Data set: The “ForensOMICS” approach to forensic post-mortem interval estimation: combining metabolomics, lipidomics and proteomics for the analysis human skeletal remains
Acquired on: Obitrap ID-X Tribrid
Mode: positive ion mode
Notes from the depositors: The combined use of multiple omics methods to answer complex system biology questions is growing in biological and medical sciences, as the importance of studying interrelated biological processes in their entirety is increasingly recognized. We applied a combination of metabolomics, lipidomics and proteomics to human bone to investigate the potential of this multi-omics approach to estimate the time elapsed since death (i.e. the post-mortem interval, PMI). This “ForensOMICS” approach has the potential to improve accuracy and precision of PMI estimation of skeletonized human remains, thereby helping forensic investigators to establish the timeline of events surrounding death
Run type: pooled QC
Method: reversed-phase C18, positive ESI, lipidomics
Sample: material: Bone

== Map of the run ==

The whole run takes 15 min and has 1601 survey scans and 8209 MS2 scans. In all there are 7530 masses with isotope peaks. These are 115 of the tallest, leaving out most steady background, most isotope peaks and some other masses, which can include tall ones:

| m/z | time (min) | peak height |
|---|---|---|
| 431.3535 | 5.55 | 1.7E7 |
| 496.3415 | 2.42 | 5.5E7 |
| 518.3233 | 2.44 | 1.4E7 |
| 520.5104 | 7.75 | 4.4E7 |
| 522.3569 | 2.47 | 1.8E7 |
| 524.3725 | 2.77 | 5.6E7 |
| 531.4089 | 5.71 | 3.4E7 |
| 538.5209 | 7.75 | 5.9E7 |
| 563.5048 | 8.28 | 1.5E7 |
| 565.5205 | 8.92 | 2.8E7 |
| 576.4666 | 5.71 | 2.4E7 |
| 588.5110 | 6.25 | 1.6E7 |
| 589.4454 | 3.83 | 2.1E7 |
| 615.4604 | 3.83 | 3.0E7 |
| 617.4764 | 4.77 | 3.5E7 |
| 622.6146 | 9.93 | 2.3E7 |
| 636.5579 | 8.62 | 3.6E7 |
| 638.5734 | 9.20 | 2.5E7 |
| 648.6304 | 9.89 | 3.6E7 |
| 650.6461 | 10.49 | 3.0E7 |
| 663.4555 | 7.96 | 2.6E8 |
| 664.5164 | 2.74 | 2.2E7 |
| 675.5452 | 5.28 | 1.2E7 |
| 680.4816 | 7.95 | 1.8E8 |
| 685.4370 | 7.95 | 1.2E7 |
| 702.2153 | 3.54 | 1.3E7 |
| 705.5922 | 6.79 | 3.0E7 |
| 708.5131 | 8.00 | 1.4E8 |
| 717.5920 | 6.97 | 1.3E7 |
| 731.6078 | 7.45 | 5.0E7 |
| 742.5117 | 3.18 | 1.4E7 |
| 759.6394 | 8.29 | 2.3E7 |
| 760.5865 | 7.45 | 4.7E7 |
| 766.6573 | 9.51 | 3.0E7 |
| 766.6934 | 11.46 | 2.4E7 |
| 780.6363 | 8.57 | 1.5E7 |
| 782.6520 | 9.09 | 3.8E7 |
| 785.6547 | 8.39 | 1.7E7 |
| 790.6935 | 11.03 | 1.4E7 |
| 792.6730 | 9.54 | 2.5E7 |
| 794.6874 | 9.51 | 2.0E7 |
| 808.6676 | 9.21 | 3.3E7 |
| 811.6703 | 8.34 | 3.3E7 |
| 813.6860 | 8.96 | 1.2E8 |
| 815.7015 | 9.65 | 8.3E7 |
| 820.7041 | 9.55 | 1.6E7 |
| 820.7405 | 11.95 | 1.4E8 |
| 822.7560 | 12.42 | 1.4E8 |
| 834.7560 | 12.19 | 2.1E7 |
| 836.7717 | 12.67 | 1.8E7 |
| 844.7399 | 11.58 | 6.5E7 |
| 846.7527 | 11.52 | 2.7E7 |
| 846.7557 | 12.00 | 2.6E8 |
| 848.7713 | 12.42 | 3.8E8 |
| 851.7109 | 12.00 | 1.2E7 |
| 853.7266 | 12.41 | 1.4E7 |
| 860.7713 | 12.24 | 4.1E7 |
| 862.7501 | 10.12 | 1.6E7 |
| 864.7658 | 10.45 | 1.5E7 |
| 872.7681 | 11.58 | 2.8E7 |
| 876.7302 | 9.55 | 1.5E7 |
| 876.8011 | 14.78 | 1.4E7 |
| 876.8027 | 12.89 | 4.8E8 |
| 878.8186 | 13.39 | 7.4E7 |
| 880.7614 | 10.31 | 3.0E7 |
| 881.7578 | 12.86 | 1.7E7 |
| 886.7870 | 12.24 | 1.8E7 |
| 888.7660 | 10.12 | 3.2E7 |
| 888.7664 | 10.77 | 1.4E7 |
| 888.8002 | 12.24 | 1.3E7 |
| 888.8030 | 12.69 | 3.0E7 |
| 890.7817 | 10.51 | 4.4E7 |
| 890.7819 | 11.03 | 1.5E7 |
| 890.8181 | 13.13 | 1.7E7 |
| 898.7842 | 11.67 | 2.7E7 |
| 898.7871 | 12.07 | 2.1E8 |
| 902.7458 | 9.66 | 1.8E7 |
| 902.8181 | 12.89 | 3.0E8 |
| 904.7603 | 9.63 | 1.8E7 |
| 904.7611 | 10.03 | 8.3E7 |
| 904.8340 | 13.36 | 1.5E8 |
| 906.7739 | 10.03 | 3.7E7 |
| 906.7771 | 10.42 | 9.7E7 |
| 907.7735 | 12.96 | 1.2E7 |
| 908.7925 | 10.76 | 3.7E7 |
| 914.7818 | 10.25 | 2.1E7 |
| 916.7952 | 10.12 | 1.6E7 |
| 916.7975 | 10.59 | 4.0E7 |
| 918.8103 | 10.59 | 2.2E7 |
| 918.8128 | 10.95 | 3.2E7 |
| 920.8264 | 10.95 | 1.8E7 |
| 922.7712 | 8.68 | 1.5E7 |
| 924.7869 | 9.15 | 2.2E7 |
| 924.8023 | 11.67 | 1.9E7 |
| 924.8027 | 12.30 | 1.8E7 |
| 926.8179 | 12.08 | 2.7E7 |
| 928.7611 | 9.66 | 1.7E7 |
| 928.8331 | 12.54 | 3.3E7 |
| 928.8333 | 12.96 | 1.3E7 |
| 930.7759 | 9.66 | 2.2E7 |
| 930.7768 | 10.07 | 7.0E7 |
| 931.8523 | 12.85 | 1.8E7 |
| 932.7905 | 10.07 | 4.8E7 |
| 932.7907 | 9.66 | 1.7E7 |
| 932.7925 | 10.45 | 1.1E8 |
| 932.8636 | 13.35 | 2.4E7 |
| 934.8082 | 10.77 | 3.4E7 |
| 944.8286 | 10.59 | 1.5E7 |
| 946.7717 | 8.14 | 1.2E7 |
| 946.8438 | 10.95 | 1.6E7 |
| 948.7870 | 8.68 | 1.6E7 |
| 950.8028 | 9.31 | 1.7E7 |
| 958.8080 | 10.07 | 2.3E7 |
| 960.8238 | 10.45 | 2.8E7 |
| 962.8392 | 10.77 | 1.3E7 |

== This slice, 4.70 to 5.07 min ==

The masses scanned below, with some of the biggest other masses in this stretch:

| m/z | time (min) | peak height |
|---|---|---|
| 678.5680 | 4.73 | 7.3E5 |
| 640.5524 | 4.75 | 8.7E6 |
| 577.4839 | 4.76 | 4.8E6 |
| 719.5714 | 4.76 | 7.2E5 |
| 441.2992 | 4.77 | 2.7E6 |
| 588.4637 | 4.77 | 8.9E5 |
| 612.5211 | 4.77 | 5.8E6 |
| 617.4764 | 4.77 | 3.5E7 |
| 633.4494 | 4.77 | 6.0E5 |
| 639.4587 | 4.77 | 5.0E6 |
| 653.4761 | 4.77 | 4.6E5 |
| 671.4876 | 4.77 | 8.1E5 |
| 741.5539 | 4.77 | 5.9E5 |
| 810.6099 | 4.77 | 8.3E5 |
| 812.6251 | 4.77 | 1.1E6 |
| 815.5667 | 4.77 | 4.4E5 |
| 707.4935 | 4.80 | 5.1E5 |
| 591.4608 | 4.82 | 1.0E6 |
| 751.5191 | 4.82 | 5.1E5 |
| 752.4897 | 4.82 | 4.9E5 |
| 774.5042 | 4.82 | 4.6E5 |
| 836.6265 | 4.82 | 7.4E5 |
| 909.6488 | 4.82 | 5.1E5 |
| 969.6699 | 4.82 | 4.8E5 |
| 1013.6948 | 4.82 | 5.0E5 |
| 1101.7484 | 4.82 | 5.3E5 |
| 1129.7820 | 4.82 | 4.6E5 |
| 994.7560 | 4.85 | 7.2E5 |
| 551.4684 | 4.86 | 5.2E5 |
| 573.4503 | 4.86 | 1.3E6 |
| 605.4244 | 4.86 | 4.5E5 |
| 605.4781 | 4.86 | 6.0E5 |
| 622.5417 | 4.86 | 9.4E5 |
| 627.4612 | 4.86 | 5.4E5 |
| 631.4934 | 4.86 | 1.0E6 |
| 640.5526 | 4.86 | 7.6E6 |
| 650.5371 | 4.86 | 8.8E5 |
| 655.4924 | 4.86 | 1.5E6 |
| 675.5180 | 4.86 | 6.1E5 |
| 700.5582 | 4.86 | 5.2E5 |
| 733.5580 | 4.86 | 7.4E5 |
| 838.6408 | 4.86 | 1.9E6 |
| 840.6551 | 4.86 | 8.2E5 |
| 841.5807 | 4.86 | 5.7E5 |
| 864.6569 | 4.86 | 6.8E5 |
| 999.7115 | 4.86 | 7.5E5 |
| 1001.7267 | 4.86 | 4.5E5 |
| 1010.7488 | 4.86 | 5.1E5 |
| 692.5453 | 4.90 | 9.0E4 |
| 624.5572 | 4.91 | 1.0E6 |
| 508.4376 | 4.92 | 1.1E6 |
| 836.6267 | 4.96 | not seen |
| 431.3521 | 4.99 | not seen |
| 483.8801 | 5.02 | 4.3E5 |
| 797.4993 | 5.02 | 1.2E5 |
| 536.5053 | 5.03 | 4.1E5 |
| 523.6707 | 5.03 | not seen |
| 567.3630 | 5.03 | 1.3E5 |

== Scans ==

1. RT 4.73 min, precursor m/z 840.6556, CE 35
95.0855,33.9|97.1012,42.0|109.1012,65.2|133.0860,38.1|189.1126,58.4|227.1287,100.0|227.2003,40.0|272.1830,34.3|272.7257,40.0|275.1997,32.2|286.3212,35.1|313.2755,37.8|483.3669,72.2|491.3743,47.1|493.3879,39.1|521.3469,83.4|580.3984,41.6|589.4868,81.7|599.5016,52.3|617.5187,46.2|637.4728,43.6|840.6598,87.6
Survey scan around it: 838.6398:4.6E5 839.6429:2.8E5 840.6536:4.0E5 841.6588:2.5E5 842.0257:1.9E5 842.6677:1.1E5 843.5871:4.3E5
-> By mass alone: 109.1012 C8H13+, 97.1012 C7H13+, 95.0855 C7H11+.

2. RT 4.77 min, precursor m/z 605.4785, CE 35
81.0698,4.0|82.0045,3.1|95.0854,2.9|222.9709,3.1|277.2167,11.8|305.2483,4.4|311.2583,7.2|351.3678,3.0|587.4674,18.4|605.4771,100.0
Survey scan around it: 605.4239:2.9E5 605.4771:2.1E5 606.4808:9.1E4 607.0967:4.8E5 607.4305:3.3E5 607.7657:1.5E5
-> Best ion formula, uncertain: C37H65O6+. This scan alone may not settle the call. Confidence 0.83. The spectrum may be mixed.
Peaks: 605.4771 = C37H65O6+ (precursor); 587.4674 = C37H63O5+; 311.2583 = C19H35O3+; 305.2483 = C20H33O2+; 277.2167 = C18H29O2+; 95.0854 = C7H11+; 82.0045 = C4H2O2+•; 81.0698 = C6H9+

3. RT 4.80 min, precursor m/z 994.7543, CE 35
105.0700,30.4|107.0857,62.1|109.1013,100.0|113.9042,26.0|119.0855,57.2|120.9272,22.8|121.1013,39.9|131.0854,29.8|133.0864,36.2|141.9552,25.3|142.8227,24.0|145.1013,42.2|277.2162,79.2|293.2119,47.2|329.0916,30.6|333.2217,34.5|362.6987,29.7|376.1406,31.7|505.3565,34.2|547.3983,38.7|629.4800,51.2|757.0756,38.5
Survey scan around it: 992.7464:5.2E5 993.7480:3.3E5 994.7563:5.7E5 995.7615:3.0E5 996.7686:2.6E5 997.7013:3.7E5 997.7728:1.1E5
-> By mass alone: 145.1013 C11H13+, 131.0854 C10H11+, 121.1013 C9H13+, 119.0855 C9H11+, 109.1013 C8H13+, 107.0857 C8H11+, 105.0700 C8H9+.

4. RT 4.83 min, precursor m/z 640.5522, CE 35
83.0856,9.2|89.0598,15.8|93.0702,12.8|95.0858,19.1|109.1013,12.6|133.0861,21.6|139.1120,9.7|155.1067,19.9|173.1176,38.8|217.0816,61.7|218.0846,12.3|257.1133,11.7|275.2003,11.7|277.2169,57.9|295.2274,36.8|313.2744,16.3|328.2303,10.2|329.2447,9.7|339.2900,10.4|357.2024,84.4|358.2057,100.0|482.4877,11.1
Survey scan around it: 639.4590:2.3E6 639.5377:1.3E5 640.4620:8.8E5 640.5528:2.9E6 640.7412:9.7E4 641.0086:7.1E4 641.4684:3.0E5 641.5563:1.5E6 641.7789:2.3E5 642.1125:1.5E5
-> By mass alone: 173.1176 C9H17O3+, 155.1067 C9H15O2+, 139.1120 C9H15O+, 109.1013 C8H13+, 95.0858 C7H11+, 93.0702 C7H9+, 89.0598 C4H9O2+, 83.0856 C6H11+.

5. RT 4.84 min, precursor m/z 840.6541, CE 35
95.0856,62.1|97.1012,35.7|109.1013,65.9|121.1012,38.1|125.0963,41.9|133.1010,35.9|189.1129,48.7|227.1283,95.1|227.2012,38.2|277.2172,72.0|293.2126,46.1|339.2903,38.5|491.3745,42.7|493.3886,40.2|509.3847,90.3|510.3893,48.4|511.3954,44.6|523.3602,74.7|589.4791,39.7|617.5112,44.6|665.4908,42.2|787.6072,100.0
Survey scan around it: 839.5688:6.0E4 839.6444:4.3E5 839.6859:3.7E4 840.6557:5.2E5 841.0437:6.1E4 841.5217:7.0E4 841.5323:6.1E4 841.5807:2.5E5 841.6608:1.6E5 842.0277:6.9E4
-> By mass alone: 125.0963 C8H13O+, 121.1012 C9H13+, 109.1013 C8H13+, 97.1012 C7H13+, 95.0856 C7H11+.

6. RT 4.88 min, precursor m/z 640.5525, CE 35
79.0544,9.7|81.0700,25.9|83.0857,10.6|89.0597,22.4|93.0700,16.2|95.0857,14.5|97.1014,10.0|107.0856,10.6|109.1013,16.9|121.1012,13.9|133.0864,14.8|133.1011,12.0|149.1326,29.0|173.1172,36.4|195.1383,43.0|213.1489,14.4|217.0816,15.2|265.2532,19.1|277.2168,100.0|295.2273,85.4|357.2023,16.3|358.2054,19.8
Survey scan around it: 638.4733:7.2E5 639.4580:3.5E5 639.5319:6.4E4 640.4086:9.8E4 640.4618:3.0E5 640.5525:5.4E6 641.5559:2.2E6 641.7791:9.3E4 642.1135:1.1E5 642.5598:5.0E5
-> By mass alone: 173.1172 C9H17O3+, 149.1326 C11H17+, 121.1012 C9H13+, 109.1013 C8H13+, 107.0856 C8H11+, 97.1014 C7H13+, 95.0857 C7H11+, 93.0700 C7H9+, 89.0597 C4H9O2+, 83.0857 C6H11+, 81.0700 C6H9+, 79.0544 C6H7+.

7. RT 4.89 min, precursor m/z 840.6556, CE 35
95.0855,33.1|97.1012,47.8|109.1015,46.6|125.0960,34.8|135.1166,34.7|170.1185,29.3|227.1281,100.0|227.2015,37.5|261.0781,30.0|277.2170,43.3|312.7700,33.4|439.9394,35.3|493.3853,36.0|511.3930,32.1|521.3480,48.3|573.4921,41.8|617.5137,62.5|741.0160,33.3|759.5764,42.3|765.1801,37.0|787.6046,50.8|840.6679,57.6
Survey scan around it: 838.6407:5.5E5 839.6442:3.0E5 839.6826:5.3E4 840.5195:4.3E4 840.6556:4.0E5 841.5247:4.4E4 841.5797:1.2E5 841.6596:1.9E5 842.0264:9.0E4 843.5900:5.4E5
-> By mass alone: 135.1166 C10H15+, 125.0960 C8H13O+, 109.1015 C8H13+, 97.1012 C7H13+, 95.0855 C7H11+.

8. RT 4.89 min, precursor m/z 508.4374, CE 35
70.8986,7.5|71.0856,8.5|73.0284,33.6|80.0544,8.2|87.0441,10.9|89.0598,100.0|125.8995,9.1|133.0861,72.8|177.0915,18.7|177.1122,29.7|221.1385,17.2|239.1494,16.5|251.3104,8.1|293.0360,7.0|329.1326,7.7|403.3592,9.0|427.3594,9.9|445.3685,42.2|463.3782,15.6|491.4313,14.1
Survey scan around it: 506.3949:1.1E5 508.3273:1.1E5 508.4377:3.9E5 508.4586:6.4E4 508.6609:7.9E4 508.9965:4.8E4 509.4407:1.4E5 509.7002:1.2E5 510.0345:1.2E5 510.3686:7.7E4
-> Best ion formula, uncertain: C31H58NO4+. This scan alone may not settle the call. Confidence 0.75.
Peaks: 463.3782 = C29H51O4+; 445.3685 = C29H49O3+; 177.0915 = C11H13O2+; 87.0441 = C4H7O2+; 73.0284 = C3H5O2+; 71.0856 = C5H11+

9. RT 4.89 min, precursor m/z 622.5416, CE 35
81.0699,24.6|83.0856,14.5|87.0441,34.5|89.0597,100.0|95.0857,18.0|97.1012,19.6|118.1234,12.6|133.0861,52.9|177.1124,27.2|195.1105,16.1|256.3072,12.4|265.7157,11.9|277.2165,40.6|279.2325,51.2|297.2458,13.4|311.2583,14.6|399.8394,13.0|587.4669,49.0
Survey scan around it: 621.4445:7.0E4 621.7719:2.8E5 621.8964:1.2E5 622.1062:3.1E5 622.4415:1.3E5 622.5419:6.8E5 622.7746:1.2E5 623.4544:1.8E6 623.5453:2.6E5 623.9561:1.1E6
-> By mass alone: 97.1012 C7H13+, 95.0857 C7H11+, 89.0597 C4H9O2+, 87.0441 C4H7O2+, 83.0856 C6H11+, 81.0699 C6H9+. The spectrum may be mixed.

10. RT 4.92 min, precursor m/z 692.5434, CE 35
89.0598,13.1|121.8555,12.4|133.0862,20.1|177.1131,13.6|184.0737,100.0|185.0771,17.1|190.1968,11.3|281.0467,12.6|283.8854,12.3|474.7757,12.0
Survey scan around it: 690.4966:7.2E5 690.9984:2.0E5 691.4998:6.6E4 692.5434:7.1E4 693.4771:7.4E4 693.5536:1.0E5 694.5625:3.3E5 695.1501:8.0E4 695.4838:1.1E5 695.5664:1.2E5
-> By mass alone: 89.0598 C4H9O2+.

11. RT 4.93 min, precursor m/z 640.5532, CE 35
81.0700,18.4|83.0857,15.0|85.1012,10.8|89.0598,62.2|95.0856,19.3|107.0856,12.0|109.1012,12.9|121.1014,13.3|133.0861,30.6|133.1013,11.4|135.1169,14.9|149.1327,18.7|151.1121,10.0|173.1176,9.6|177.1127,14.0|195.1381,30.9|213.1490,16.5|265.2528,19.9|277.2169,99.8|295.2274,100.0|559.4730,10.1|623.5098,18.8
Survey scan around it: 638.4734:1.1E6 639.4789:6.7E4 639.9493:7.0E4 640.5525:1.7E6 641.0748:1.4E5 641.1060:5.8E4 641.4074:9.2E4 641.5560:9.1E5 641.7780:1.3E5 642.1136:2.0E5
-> By mass alone: 173.1176 C9H17O3+, 151.1121 C10H15O+, 149.1327 C11H17+, 135.1169 C10H15+, 121.1014 C9H13+, 109.1012 C8H13+, 107.0856 C8H11+, 95.0856 C7H11+, 89.0598 C4H9O2+, 85.1012 C6H13+, 83.0857 C6H11+, 81.0700 C6H9+.

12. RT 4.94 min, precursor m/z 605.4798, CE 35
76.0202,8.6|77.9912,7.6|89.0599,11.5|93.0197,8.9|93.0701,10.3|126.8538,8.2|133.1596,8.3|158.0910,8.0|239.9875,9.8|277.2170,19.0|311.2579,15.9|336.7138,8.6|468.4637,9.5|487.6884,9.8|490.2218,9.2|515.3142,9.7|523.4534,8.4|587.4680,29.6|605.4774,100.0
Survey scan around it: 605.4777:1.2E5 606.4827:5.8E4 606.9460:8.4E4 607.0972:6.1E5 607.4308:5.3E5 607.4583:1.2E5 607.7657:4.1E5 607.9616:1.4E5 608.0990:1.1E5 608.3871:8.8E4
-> Best ion formula, uncertain: C37H65O6+. This scan alone may not settle the call.

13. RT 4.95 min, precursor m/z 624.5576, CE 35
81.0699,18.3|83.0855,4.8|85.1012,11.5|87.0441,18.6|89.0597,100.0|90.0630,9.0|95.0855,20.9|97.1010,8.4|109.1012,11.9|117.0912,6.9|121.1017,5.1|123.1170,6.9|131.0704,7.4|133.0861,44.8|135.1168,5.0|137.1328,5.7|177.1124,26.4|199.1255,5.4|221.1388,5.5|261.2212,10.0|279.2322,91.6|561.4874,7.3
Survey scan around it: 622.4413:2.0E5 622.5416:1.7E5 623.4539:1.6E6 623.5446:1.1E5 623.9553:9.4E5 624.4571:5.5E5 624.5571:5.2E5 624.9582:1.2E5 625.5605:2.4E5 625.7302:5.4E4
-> Best ion formula, uncertain: C38H74NO5+. This spectrum alone may not be enough to confirm it. Confidence 0.82. The spectrum may be mixed.
Peaks: 561.4874 = C36H65O4+; 279.2322 = C18H31O2+; 261.2212 = C18H29O+; 137.1328 = C10H17+; 135.1168 = C10H15+; 131.0704 = C6H11O3+; 123.1170 = C9H15+; 121.1017 = C9H13+; 117.0912 = C6H13O2+; 109.1012 = C8H13+; 97.1010 = C7H13+; 95.0855 = C7H11+; 87.0441 = C4H7O2+; 85.1012 = C6H13+; 83.0855 = C6H11+; 81.0699 = C6H9+

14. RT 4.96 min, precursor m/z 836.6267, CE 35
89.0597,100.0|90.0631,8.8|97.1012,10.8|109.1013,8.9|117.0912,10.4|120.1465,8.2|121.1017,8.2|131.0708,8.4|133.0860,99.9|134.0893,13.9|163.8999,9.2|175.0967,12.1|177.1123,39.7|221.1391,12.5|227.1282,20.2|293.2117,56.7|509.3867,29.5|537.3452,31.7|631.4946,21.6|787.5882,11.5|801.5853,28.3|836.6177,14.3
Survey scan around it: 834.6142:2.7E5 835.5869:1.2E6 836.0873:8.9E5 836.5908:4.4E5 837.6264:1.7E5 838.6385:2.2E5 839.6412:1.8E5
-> By mass alone: 131.0708 C6H11O3+, 121.1017 C9H13+, 117.0912 C6H13O2+, 109.1013 C8H13+, 97.1012 C7H13+, 89.0597 C4H9O2+.

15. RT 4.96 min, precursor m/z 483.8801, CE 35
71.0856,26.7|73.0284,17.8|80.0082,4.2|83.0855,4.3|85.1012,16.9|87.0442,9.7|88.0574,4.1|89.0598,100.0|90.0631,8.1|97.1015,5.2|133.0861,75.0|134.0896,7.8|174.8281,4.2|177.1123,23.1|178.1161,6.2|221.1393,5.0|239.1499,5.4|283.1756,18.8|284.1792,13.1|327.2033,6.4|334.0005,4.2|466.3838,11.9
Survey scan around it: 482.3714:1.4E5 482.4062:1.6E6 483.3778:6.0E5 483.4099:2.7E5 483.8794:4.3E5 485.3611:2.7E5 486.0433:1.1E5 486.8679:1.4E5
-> By mass alone: 97.1015 C7H13+, 89.0598 C4H9O2+, 87.0442 C4H7O2+, 85.1012 C6H13+, 73.0284 C3H5O2+, 71.0856 C5H11+. The spectrum may be mixed.

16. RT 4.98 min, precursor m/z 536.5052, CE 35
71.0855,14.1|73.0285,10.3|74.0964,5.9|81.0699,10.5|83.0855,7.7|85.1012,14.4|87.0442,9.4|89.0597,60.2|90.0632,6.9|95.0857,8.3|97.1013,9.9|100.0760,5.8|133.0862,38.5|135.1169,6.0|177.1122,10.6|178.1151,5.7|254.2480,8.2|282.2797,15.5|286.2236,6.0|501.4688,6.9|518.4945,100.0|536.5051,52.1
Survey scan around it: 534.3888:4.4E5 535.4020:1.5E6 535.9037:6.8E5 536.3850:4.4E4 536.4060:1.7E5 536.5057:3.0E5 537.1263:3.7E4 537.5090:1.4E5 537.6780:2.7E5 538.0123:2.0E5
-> Best ion formula, uncertain: C34H66NO3+. This spectrum alone may not be enough to confirm it. Confidence 0.78. The spectrum may be mixed.
Peaks: 536.5051 = C34H66NO3+ (precursor); 518.4945 = C34H64NO2+; 501.4688 = C34H61O2+; 282.2797 = C18H36NO+; 254.2480 = C16H32NO+; 135.1169 = C10H15+; 100.0760 = C5H10NO+; 97.1013 = C7H13+; 95.0857 = C7H11+; 87.0442 = C4H7O2+; 85.1012 = C6H13+; 83.0855 = C6H11+; 81.0699 = C6H9+; 74.0964 = C4H12N+; 73.0285 = C3H5O2+; 71.0855 = C5H11+

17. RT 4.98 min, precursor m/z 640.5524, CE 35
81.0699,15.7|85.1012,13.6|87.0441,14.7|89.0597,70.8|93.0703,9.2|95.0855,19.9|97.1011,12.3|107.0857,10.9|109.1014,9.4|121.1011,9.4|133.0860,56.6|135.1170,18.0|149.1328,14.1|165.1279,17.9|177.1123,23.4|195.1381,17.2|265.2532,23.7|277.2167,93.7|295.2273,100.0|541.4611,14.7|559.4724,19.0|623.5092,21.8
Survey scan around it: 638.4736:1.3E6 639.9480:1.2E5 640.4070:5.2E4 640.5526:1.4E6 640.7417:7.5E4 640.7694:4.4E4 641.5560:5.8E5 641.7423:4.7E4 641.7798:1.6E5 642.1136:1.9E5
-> By mass alone: 165.1279 C11H17O+, 149.1328 C11H17+, 135.1170 C10H15+, 121.1011 C9H13+, 109.1014 C8H13+, 107.0857 C8H11+, 97.1011 C7H13+, 95.0855 C7H11+, 93.0703 C7H9+, 89.0597 C4H9O2+, 87.0441 C4H7O2+, 85.1012 C6H13+, 81.0699 C6H9+.

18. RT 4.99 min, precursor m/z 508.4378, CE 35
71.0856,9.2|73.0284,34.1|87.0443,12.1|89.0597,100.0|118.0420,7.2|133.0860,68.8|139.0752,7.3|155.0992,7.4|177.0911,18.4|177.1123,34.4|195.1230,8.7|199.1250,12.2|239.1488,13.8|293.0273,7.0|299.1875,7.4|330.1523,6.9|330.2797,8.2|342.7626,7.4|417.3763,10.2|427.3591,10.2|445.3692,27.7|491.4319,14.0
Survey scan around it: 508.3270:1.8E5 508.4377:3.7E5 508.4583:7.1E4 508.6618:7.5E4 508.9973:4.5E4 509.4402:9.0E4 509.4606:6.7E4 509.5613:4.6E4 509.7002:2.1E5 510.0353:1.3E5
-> Best ion formula, uncertain: C31H58NO4+. This scan alone may not settle the call. Confidence 0.75.
Peaks: 491.4319 = C31H57NO3+•; 445.3692 = C29H49O3+; 427.3591 = C29H47O2+; 177.0911 = C11H13O2+; 139.0752 = C8H11O2+; 87.0443 = C4H7O2+; 73.0284 = C3H5O2+; 71.0856 = C5H11+

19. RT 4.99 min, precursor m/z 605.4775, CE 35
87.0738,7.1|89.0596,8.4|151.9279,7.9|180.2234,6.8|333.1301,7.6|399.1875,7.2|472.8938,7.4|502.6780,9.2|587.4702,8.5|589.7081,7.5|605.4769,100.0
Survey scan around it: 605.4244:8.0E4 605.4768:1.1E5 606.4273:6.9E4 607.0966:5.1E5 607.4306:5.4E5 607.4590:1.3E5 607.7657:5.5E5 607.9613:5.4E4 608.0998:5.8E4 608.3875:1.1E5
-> Best ion formula, uncertain: C37H65O6+. This scan alone may not settle the call.

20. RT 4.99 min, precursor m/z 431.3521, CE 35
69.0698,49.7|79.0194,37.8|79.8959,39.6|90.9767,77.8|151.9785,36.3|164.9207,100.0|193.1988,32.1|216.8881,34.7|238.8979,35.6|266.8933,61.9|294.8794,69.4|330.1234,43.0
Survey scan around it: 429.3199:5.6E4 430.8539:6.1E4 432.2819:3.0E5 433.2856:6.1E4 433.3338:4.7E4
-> The ion is C28H47O3+. This scan alone may not settle the call. Much of the strong signal is not assigned to this ion.

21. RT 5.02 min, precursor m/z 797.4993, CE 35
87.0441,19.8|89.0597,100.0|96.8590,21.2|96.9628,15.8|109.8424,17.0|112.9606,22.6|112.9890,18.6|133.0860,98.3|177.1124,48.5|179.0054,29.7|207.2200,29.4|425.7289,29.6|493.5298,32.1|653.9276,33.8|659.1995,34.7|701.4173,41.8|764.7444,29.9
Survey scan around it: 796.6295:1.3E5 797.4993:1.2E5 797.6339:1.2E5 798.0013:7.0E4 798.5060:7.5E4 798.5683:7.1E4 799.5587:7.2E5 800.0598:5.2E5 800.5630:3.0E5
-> By mass alone: 89.0597 C4H9O2+, 87.0441 C4H7O2+. The spectrum may be mixed.

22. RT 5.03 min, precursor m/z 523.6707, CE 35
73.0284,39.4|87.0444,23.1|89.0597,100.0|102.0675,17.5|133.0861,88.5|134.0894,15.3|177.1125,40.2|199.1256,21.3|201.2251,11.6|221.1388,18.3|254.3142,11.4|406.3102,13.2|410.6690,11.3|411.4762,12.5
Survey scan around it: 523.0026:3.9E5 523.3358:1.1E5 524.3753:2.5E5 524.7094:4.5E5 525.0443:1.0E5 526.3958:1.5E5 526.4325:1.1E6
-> By mass alone: 89.0597 C4H9O2+, 87.0444 C4H7O2+, 73.0284 C3H5O2+.

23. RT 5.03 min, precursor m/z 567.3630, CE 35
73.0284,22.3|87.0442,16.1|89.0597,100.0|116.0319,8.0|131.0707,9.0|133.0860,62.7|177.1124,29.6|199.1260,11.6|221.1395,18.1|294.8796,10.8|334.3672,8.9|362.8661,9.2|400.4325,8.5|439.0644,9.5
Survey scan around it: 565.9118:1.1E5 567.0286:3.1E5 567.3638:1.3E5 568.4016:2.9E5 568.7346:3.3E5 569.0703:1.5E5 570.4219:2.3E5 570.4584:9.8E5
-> By mass alone: 131.0707 C6H11O3+, 89.0597 C4H9O2+, 87.0442 C4H7O2+, 73.0284 C3H5O2+. Formula candidates: C28H52N2NaO8+ 0.16. The spectrum may be mixed.

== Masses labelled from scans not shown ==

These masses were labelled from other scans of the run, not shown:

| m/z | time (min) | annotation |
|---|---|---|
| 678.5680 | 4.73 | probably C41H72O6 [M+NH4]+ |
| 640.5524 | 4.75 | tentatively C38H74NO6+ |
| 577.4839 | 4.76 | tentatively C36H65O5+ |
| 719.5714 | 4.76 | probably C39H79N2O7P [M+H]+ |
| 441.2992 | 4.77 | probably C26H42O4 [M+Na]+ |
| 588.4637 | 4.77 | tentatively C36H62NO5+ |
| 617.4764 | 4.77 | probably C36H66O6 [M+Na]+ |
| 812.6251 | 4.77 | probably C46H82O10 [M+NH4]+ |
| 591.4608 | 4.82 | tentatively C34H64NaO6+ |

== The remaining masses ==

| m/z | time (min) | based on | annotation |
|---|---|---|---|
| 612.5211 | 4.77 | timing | probably [M+NH4]+ of the molecule that gives 617.4764 (C36H66O6) |
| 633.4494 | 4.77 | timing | probably [M+K]+ of the molecule that gives 617.4764 (C36H66O6) |
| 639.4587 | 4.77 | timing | probably [M+2Na-H]+ of the molecule that gives 617.4764 (C36H66O6) |
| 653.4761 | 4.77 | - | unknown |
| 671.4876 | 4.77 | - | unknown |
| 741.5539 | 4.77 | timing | probably [M+Na]+ of the molecule that gives 719.5714 (C39H79N2O7P) |
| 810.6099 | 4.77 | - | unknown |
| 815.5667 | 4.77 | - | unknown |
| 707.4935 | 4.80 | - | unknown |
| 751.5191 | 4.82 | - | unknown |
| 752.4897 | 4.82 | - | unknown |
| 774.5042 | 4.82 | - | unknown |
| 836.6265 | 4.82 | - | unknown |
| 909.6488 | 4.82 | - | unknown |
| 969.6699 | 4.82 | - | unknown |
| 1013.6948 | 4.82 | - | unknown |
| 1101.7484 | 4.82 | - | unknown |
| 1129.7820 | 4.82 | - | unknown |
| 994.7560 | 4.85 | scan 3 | unknown |
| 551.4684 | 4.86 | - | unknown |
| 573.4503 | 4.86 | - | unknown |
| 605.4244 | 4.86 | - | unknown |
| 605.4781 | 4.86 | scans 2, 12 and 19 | tentatively C37H65O6+ (the spectrum may be mixed) |
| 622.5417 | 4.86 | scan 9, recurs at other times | unknown (perhaps background, or a peak's tail) |
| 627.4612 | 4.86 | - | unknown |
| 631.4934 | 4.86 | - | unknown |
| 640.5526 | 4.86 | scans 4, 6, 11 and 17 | unknown |
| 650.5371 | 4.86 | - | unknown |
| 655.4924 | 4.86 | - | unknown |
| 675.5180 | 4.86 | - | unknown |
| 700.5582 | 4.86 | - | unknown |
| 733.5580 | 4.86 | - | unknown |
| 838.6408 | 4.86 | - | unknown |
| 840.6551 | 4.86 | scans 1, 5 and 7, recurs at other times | unknown (perhaps background, or a peak's tail) |
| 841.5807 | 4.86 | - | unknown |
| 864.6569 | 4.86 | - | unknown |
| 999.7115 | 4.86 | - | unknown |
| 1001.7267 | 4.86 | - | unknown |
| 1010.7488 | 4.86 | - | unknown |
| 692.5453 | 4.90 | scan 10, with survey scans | probably an isotope peak of 691.5394 |
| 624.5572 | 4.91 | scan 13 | tentatively C38H74NO5+ (the spectrum may be mixed) |
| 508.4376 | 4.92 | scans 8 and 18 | tentatively C31H58NO4+ |
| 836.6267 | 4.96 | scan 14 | unknown |
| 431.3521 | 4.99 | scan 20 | probably C28H47O3+ (the spectrum may be mixed) (not in the survey scan, so doubtful) |
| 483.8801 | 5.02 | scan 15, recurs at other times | unknown (perhaps background, or a peak's tail) |
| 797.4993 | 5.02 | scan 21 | unknown |
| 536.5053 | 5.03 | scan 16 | tentatively C34H66NO3+ (the spectrum may be mixed) |
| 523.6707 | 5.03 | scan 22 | unknown |
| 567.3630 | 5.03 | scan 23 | unknown |

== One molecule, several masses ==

- At 4.76 min, 2 masses probably come from one molecule, C39H79N2O7P: 719.5714 [M+H]+ and 741.5539 [M+Na]+.
- At 4.77 min, 4 masses probably come from one molecule, C36H66O6: 617.4764 [M+Na]+, 612.5211 [M+NH4]+, 633.4494 [M+K]+ and 639.4587 [M+2Na-H]+.